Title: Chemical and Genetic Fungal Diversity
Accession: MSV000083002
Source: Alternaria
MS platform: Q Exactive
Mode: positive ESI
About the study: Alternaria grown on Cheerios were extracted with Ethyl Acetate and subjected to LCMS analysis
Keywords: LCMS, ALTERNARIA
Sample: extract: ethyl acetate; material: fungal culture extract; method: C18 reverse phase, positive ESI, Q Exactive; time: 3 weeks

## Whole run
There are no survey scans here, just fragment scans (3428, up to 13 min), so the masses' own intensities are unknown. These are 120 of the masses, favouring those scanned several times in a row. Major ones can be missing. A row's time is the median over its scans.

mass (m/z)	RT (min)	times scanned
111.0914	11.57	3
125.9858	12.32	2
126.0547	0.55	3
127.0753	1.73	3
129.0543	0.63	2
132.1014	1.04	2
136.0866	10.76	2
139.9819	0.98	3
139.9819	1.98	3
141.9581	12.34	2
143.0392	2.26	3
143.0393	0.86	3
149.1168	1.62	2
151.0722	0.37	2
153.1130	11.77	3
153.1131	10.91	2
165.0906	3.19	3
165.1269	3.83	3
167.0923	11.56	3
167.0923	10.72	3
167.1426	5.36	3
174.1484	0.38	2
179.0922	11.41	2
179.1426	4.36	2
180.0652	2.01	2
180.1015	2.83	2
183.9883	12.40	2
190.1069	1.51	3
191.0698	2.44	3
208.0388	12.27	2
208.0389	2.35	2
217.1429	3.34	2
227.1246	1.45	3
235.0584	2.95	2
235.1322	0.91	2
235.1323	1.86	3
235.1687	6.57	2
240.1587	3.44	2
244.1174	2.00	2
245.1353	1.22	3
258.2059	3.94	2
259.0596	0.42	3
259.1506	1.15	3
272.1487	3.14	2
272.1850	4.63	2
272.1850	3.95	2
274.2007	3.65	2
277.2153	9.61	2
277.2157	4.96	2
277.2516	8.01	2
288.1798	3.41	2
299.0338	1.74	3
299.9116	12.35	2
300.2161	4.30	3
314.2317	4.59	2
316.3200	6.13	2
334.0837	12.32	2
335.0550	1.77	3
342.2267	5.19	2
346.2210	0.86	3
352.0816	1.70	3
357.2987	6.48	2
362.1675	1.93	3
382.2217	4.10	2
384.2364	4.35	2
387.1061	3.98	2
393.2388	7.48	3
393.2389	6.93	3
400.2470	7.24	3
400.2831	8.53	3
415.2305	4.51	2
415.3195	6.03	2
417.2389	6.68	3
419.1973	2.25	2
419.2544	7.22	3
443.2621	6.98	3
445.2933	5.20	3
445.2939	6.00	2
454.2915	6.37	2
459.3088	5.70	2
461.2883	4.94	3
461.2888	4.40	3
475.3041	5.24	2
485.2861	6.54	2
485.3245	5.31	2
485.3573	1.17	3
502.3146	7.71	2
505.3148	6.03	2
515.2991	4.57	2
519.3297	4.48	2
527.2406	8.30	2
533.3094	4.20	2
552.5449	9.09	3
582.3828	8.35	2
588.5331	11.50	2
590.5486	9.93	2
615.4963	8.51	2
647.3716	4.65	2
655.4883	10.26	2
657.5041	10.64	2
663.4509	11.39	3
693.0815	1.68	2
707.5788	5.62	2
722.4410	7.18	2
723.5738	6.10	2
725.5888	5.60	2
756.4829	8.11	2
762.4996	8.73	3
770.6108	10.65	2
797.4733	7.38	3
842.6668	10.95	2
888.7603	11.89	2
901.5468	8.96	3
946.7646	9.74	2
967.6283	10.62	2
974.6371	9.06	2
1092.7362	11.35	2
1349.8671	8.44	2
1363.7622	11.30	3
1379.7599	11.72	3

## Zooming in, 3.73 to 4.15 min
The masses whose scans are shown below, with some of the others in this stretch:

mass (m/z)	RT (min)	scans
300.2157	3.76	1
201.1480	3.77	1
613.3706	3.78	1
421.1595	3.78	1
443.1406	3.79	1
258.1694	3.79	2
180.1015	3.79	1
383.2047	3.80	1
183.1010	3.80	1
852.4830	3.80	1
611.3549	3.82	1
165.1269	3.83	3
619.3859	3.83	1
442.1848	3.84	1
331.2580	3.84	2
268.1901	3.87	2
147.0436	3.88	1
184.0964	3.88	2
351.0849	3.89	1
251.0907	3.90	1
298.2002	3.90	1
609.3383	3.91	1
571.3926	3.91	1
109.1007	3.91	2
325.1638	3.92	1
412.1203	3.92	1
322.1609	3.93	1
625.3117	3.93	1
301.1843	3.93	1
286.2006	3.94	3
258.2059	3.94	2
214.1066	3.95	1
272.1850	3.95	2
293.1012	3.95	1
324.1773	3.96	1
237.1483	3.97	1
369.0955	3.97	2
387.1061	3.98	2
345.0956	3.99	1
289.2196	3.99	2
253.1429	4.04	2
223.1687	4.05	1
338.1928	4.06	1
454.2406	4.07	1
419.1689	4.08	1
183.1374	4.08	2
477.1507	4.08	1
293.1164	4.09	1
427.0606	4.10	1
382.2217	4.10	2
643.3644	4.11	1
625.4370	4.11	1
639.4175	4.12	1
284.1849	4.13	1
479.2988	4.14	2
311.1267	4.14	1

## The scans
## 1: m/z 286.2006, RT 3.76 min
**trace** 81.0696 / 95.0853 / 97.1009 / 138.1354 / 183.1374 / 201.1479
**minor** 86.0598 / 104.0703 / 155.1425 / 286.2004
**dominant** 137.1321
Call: The ion is C15H28NO4+.
Peak assignments:
  286.2004 = C15H28NO4+ (precursor)
  201.1479 = C11H21O3+ (C4H7NO lost)
  183.1374 = C11H19O2+
  155.1425 = C10H19O+
  137.1321 = C10H17+
  104.0703 = C4H10NO2+
  97.1009 = C7H13+
  95.0853 = C7H11+
  86.0598 = C4H8NO+
  81.0696 = C6H9+

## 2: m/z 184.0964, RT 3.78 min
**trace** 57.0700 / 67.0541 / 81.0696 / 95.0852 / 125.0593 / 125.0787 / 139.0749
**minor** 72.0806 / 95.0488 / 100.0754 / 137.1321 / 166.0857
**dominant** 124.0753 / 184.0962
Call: The ion is C9H14NO3+.
Peak assignments:
  184.0962 = C9H14NO3+ (precursor)
  166.0857 = C9H12NO2+ (H2O lost)
  139.0749 = C8H11O2+ (CH3NO lost)
  124.0753 = C7H10NO+ (C2H4O2 lost)
  100.0754 = C5H10NO+ (C4H4O2 lost)
  95.0488 = C6H7O+ (C3H7NO2 lost)
  72.0806 = C4H10N+
  67.0541 = C5H7+
  57.0700 = C4H9+

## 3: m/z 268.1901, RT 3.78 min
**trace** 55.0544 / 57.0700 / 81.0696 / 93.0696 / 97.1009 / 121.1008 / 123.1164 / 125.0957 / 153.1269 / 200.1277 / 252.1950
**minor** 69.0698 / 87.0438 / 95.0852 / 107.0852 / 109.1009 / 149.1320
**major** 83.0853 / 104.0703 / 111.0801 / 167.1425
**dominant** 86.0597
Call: The ion is C15H26NO3+.
Peak assignments:
  200.1277 = C10H18NO3+ (C5H8 lost)
  167.1425 = C11H19O+
  153.1269 = C10H17O+
  149.1320 = C11H17+
  111.0801 = C7H11O+
  109.1009 = C8H13+
  107.0852 = C8H11+
  104.0703 = C4H10NO2+
  97.1009 = C7H13+
  95.0852 = C7H11+
  87.0438 = C4H7O2+
  86.0597 = C4H8NO+
  83.0853 = C6H11+
  81.0696 = C6H9+
  69.0698 = C5H9+
  57.0700 = C4H9+
  55.0544 = C4H7+

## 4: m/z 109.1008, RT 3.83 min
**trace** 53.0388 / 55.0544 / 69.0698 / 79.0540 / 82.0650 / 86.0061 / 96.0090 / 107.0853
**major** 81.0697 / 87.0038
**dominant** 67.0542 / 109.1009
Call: The ion is C8H13+.
Peak assignments:
  109.1009 = C8H13+ (precursor)
  81.0697 = C6H9+ (C2H4 lost)
  79.0540 = C6H7+ (C2H6 lost)
  67.0542 = C5H7+ (C3H6 lost)
  55.0544 = C4H7+ (C4H6 lost)
  53.0388 = C4H5+ (C4H8 lost)

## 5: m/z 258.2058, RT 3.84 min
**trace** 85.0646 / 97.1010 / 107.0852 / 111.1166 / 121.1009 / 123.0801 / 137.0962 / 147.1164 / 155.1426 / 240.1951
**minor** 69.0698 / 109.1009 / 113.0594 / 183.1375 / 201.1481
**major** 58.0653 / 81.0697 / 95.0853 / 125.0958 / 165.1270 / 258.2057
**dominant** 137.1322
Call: The ion is C14H28NO3+.
Peak assignments:
  258.2057 = C14H28NO3+ (precursor)
  240.1951 = C14H26NO2+ (H2O lost)
  201.1481 = C11H21O3+ (C3H7N lost)
  183.1375 = C11H19O2+ (C3H9NO lost)
  165.1270 = C11H17O+
  155.1426 = C10H19O+
  147.1164 = C11H15+
  137.1322 = C10H17+
  137.0962 = C9H13O+
  125.0958 = C8H13O+
  123.0801 = C8H11O+
  113.0594 = C6H9O2+
  111.1166 = C8H15+
  109.1009 = C8H13+
  107.0852 = C8H11+
  97.1010 = C7H13+
  95.0853 = C7H11+
  85.0646 = C5H9O+
  81.0697 = C6H9+
  69.0698 = C5H9+

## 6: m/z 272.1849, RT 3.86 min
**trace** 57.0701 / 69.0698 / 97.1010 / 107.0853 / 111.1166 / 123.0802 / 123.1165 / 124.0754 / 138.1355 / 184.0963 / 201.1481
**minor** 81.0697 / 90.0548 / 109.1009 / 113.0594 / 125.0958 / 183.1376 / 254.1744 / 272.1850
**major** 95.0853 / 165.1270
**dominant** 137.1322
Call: The ion is C14H26NO4+.
Peak assignments:
  272.1850 = C14H26NO4+ (precursor)
  254.1744 = C14H24NO3+ (H2O lost)
  201.1481 = C11H21O3+ (C3H5NO lost)
  184.0963 = C9H14NO3+ (C5H12O lost)
  183.1376 = C11H19O2+ (C3H7NO2 lost)
  165.1270 = C11H17O+
  137.1322 = C10H17+
  125.0958 = C8H13O+
  124.0754 = C7H10NO+
  123.0802 = C8H11O+
  113.0594 = C6H9O2+
  111.1166 = C8H15+
  109.1009 = C8H13+
  107.0853 = C8H11+
  97.1010 = C7H13+
  95.0853 = C7H11+
  90.0548 = C3H8NO2+
  81.0697 = C6H9+
  69.0698 = C5H9+
  57.0701 = C4H9+

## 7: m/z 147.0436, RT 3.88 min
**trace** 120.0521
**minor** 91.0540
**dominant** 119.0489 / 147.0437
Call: The ion is C9H7O2+.
Peak assignments:
  147.0437 = C9H7O2+ (precursor)
  119.0489 = C8H7O+ (CO lost)
  91.0540 = C7H7+ (C2O2 lost)

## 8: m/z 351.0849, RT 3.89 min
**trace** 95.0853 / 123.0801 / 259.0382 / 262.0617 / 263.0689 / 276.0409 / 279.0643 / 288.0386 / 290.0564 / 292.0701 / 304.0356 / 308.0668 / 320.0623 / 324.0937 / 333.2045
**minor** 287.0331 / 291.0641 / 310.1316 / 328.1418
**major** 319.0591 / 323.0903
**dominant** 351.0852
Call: The ion is C20H15O6+.
Peak assignments:
  351.0852 = C20H15O6+ (precursor)
  323.0903 = C19H15O5+ (CO lost)
  319.0591 = C19H11O5+ (CH4O lost)
  308.0668 = C18H12O5+•
  291.0641 = C18H11O4+ (C2H4O2 lost)
  279.0643 = C17H11O4+ (C3H4O2 lost)
  263.0689 = C17H11O3+ (C3H4O3 lost)

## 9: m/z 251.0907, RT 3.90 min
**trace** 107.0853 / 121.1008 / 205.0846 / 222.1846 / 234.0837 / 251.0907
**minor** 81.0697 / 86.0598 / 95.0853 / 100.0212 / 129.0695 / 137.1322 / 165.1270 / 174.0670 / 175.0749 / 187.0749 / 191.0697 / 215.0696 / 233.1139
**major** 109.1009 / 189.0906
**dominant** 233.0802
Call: The ion is C13H15O5+.
Chance of each structure for C13H14O5 [M+H]+:
  34% Citrinin, CC1=C2C(=COC(C)C2C)C(=O)C(C(=O)O)=C1O
  10% CC1=C2C(=COC(C)C2C)C(=O)C(C(=O)O)C1=O
  56% not listed
Peak assignments:
  251.0907 = C13H15O5+ (precursor)
  233.0802 = C13H13O4+ (H2O lost)
  215.0696 = C13H11O3+ (2 H2O lost)
  205.0846 = C12H13O3+ (CH2O2 lost)
  191.0697 = C11H11O3+ (C2H4O2 lost)
  189.0906 = C12H13O2+ (CH2O3 lost)
  187.0749 = C12H11O2+ (CH2O2 + H2O lost)
  175.0749 = C11H11O2+ (C2H4O3 lost)
  174.0670 = C11H10O2+•
  129.0695 = C10H9+
  107.0853 = C8H11+
  95.0853 = C7H11+
  81.0697 = C6H9+

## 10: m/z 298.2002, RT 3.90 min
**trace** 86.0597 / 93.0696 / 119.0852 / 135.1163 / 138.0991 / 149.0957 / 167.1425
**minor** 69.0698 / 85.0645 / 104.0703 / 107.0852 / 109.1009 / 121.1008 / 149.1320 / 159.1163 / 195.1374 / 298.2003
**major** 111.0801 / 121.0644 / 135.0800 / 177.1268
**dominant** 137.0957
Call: The ion is C16H28NO4+.
Peak assignments:
  298.2003 = C16H28NO4+ (precursor)
  195.1374 = C12H19O2+
  177.1268 = C12H17O+
  167.1425 = C11H19O+
  159.1163 = C12H15+
  149.1320 = C11H17+
  149.0957 = C10H13O+
  137.0957 = C9H13O+
  135.1163 = C10H15+
  135.0800 = C9H11O+
  121.0644 = C8H9O+
  119.0852 = C9H11+
  111.0801 = C7H11O+
  109.1009 = C8H13+
  107.0852 = C8H11+
  104.0703 = C4H10NO2+
  93.0696 = C7H9+
  86.0597 = C4H8NO+
  85.0645 = C5H9O+
  69.0698 = C5H9+

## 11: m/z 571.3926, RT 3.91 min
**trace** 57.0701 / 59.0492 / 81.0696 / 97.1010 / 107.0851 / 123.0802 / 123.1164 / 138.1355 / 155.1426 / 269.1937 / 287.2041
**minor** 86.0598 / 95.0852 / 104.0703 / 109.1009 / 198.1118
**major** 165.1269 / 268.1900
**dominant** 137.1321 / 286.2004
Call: The ion at 286.2004 would be the monomer if this is a proton-bound dimer. Fragments with one fitting formula: 165.1269 C11H17O+, 137.1321 C10H17+, 123.0802 C8H11O+, 109.1009 C8H13+, 104.0703 C4H10NO2+, 97.1010 C7H13+, 95.0852 C7H11+, 86.0598 C4H8NO+, 81.0696 C6H9+. Tentative formulas, best first: C30H55N2O8+, score 0.27. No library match.

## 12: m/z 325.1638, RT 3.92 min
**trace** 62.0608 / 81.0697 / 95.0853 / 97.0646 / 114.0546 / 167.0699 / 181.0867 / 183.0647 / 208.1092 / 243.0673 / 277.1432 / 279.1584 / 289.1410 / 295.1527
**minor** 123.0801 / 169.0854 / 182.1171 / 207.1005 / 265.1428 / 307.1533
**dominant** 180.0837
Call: Ion formula probably C17H25O6+.

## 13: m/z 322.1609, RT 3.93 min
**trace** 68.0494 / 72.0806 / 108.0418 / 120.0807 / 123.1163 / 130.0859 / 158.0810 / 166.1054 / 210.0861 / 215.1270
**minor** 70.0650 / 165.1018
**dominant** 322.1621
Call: Ion C15H25NNaO5+, likely [M+Na]+ of C15H25NO5; structure open. A better scan would help confirm this.
Peak assignments:
  322.1621 = C15H25NNaO5+ (precursor)
  215.1270 = C11H19O4+
  130.0859 = C6H12NO2+
  108.0418 = C4H7NNaO+
  72.0806 = C4H10N+
  70.0650 = C4H8N+

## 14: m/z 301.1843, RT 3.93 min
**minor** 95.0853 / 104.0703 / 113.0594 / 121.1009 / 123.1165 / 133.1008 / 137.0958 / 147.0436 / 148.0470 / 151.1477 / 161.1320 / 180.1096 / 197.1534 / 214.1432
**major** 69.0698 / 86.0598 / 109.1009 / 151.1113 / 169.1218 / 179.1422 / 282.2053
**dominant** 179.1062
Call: Fragments with one fitting formula: 169.1218 C10H17O2+, 151.1477 C11H19+, 151.1113 C10H15O+, 137.0958 C9H13O+, 113.0594 C6H9O2+, 109.1009 C8H13+, 104.0703 C4H10NO2+, 95.0853 C7H11+, 86.0598 C4H8NO+, 69.0698 C5H9+. Formula: undetermined. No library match.

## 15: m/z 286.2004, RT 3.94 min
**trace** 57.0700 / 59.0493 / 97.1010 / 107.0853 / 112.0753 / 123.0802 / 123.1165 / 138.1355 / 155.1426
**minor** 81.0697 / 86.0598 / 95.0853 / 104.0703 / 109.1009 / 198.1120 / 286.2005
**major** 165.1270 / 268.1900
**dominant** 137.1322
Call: The ion is C15H28NO4+.
Peak assignments:
  286.2005 = C15H28NO4+ (precursor)
  268.1900 = C15H26NO3+ (H2O lost)
  198.1120 = C10H16NO3+ (C5H12O lost)
  165.1270 = C11H17O+
  137.1322 = C10H17+
  123.0802 = C8H11O+
  109.1009 = C8H13+
  104.0703 = C4H10NO2+
  97.1010 = C7H13+
  95.0853 = C7H11+
  86.0598 = C4H8NO+
  81.0697 = C6H9+
  59.0493 = C3H7O+
  57.0700 = C4H9+

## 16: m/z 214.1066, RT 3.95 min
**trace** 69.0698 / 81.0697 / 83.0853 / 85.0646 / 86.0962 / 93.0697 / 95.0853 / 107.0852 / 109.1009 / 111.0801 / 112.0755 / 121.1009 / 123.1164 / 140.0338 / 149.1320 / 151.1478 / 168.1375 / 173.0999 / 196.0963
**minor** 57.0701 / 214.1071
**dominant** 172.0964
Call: The ion is C10H16NO4+.
Peak assignments:
  214.1071 = C10H16NO4+ (precursor)
  196.0963 = C10H14NO3+ (H2O lost)
  172.0964 = C8H14NO3+ (C2H2O lost)
  112.0755 = C6H10NO+
  111.0801 = C7H11O+
  109.1009 = C8H13+
  107.0852 = C8H11+
  95.0853 = C7H11+
  86.0962 = C5H12N+
  85.0646 = C5H9O+
  83.0853 = C6H11+
  81.0697 = C6H9+
  69.0698 = C5H9+
  57.0701 = C4H9+

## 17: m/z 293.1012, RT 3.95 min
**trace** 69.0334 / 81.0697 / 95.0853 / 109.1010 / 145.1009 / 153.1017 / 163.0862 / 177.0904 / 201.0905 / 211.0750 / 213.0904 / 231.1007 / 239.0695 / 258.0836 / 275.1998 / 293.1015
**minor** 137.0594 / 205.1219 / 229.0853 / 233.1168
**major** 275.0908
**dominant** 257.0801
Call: [M+H]+ of C15H16O6. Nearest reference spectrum Altenuene, COc1cc(O)c2c(c1)C1=CC(O)C(O)CC1(C)OC2=O; the fit is partial, so an isomer is as likely.
Peak assignments:
  293.1015 = C15H17O6+ (precursor)
  275.0908 = C15H15O5+ (H2O lost)
  257.0801 = C15H13O4+ (2 H2O lost)
  239.0695 = C15H11O3+ (3 H2O lost)
  231.1007 = C14H15O3+ (CH2O3 lost)
  229.0853 = C14H13O3+ (CH2O2 + H2O lost)
  213.0904 = C14H13O2+ (CH4O4 lost)
  211.0750 = C14H11O2+
  201.0905 = C13H13O2+ (C2H4O4 lost)
  69.0334 = C4H5O+

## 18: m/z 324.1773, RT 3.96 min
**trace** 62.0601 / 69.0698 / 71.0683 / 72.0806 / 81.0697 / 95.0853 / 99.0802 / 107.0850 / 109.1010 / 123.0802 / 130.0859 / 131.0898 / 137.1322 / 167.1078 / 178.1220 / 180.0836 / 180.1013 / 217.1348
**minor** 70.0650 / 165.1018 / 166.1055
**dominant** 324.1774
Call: Ion formula probably C15H27NNaO5+. Another ion of the same compound would help confirm this.

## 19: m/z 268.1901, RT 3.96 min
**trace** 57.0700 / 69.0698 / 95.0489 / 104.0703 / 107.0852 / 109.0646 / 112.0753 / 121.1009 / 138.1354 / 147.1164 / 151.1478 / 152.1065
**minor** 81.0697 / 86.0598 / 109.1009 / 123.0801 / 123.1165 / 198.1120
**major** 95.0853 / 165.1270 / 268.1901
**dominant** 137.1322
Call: The ion is C15H26NO3+.
Peak assignments:
  268.1901 = C15H26NO3+ (precursor)
  198.1120 = C10H16NO3+ (C5H10 lost)
  165.1270 = C11H17O+
  152.1065 = C9H14NO+
  147.1164 = C11H15+
  137.1322 = C10H17+
  123.0801 = C8H11O+
  112.0753 = C6H10NO+
  109.1009 = C8H13+
  109.0646 = C7H9O+
  107.0852 = C8H11+
  104.0703 = C4H10NO2+
  95.0853 = C7H11+
  95.0489 = C6H7O+
  86.0598 = C4H8NO+
  81.0697 = C6H9+
  69.0698 = C5H9+
  57.0700 = C4H9+

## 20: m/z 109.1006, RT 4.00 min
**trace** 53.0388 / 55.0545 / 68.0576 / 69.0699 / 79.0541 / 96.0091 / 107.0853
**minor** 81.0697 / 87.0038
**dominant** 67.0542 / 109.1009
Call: The ion is C8H13+.
Peak assignments:
  109.1009 = C8H13+ (precursor)
  81.0697 = C6H9+ (C2H4 lost)
  79.0541 = C6H7+ (C2H6 lost)
  67.0542 = C5H7+ (C3H6 lost)
  55.0545 = C4H7+ (C4H6 lost)
  53.0388 = C4H5+ (C4H8 lost)

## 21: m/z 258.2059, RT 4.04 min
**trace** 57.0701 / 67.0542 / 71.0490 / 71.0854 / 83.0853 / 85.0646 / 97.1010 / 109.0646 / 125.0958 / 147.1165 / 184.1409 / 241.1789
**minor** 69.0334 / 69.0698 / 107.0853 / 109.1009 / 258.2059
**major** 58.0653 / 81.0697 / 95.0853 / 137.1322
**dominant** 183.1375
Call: The ion is C14H28NO3+.
Peak assignments:
  258.2059 = C14H28NO3+ (precursor)
  241.1789 = C14H25O3+ (NH3 lost)
  183.1375 = C11H19O2+ (C3H9NO lost)
  147.1165 = C11H15+
  137.1322 = C10H17+
  125.0958 = C8H13O+
  109.1009 = C8H13+
  109.0646 = C7H9O+
  107.0853 = C8H11+
  97.1010 = C7H13+
  95.0853 = C7H11+
  85.0646 = C5H9O+
  83.0853 = C6H11+
  81.0697 = C6H9+
  71.0854 = C5H11+
  71.0490 = C4H7O+
  69.0698 = C5H9+
  69.0334 = C4H5O+
  67.0542 = C5H7+
  57.0701 = C4H9+

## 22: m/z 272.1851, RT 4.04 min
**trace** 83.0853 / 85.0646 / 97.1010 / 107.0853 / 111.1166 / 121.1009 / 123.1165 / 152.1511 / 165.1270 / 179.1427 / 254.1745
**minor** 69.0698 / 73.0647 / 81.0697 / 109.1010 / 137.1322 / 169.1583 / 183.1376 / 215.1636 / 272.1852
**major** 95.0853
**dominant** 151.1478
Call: The ion is C14H26NO4+. Likely class: Carboxylic acids and derivatives.
Peak assignments:
  272.1852 = C14H26NO4+ (precursor)
  254.1745 = C14H24NO3+ (H2O lost)
  215.1636 = C12H23O3+ (C2H3NO lost)
  183.1376 = C11H19O2+ (C3H7NO2 lost)
  179.1427 = C12H19O+ (C2H7NO3 lost)
  169.1583 = C11H21O+
  165.1270 = C11H17O+
  151.1478 = C11H19+
  137.1322 = C10H17+
  111.1166 = C8H15+
  109.1010 = C8H13+
  107.0853 = C8H11+
  97.1010 = C7H13+
  95.0853 = C7H11+
  85.0646 = C5H9O+
  83.0853 = C6H11+
  81.0697 = C6H9+
  73.0647 = C4H9O+
  69.0698 = C5H9+

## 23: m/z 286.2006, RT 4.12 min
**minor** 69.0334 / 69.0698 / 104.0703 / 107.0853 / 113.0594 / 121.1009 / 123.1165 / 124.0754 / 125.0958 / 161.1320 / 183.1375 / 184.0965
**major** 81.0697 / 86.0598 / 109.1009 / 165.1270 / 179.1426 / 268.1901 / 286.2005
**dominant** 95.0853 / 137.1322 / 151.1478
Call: The ion is C15H28NO4+.
Peak assignments:
  286.2005 = C15H28NO4+ (precursor)
  268.1901 = C15H26NO3+ (H2O lost)
  184.0965 = C9H14NO3+
  183.1375 = C11H19O2+
  179.1426 = C12H19O+
  165.1270 = C11H17O+
  161.1320 = C12H17+
  151.1478 = C11H19+
  137.1322 = C10H17+
  125.0958 = C8H13O+
  124.0754 = C7H10NO+
  113.0594 = C6H9O2+
  109.1009 = C8H13+
  107.0853 = C8H11+
  104.0703 = C4H10NO2+
  95.0853 = C7H11+
  86.0598 = C4H8NO+
  81.0697 = C6H9+
  69.0698 = C5H9+
  69.0334 = C4H5O+

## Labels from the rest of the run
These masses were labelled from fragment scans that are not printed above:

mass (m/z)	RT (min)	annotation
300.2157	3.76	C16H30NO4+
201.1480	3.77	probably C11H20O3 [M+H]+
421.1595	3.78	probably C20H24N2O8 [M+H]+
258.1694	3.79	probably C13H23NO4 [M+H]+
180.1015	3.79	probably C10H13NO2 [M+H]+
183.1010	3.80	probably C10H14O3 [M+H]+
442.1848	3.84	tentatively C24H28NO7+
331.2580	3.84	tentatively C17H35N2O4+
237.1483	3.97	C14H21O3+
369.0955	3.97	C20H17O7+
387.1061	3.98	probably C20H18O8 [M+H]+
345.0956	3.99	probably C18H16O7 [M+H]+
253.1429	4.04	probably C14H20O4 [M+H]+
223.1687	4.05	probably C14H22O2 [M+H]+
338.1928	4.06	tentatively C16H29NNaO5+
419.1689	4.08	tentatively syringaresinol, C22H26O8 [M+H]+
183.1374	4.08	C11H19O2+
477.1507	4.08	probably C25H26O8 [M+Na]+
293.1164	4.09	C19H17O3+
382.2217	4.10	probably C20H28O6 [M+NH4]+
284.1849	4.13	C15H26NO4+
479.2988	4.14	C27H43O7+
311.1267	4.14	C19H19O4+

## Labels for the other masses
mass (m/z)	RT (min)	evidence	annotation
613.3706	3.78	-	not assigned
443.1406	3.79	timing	probably [M+Na]+ of the molecule that gives 421.1595 (C20H24N2O8)
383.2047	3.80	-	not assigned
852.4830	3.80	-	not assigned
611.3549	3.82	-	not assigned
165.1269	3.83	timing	probably [M+H-2H2O]+ of the molecule that gives 201.1480 (C11H20O3)
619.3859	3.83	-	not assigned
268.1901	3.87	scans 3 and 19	C15H26NO3+
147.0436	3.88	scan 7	C9H7O2+
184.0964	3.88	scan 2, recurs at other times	C9H14NO3+ (perhaps background, or a peak's tail)
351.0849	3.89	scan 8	C20H15O6+
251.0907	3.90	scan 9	C13H15O5+
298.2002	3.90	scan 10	C16H28NO4+
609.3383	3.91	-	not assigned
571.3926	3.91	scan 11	not assigned
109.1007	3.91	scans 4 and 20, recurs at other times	C8H13+ (perhaps background, or a peak's tail)
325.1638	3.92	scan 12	tentatively C17H25O6+
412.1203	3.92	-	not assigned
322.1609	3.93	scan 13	probably C15H25NO5 [M+Na]+
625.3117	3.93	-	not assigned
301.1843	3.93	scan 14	not assigned
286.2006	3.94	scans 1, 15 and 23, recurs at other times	C15H28NO4+ (perhaps background, or a peak's tail)
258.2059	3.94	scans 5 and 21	C14H28NO3+
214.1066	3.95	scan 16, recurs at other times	C10H16NO4+ (perhaps background, or a peak's tail)
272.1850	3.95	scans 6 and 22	C14H26NO4+
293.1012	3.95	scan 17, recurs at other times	tentatively Altenuene or an isomer, C15H16O6 [M+H]+ (perhaps background, or a peak's tail)
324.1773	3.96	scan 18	tentatively C15H27NNaO5+
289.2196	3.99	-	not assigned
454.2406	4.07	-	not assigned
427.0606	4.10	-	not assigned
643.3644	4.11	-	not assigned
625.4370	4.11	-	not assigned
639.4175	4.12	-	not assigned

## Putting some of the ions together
- At 3.77 min, 2 masses probably come from one molecule, C11H20O3: 201.1480 [M+H]+ and 165.1269 [M+H-2H2O]+.
- At 3.78 min, 2 masses probably come from one molecule, C20H24N2O8: 421.1595 [M+H]+ and 443.1406 [M+Na]+.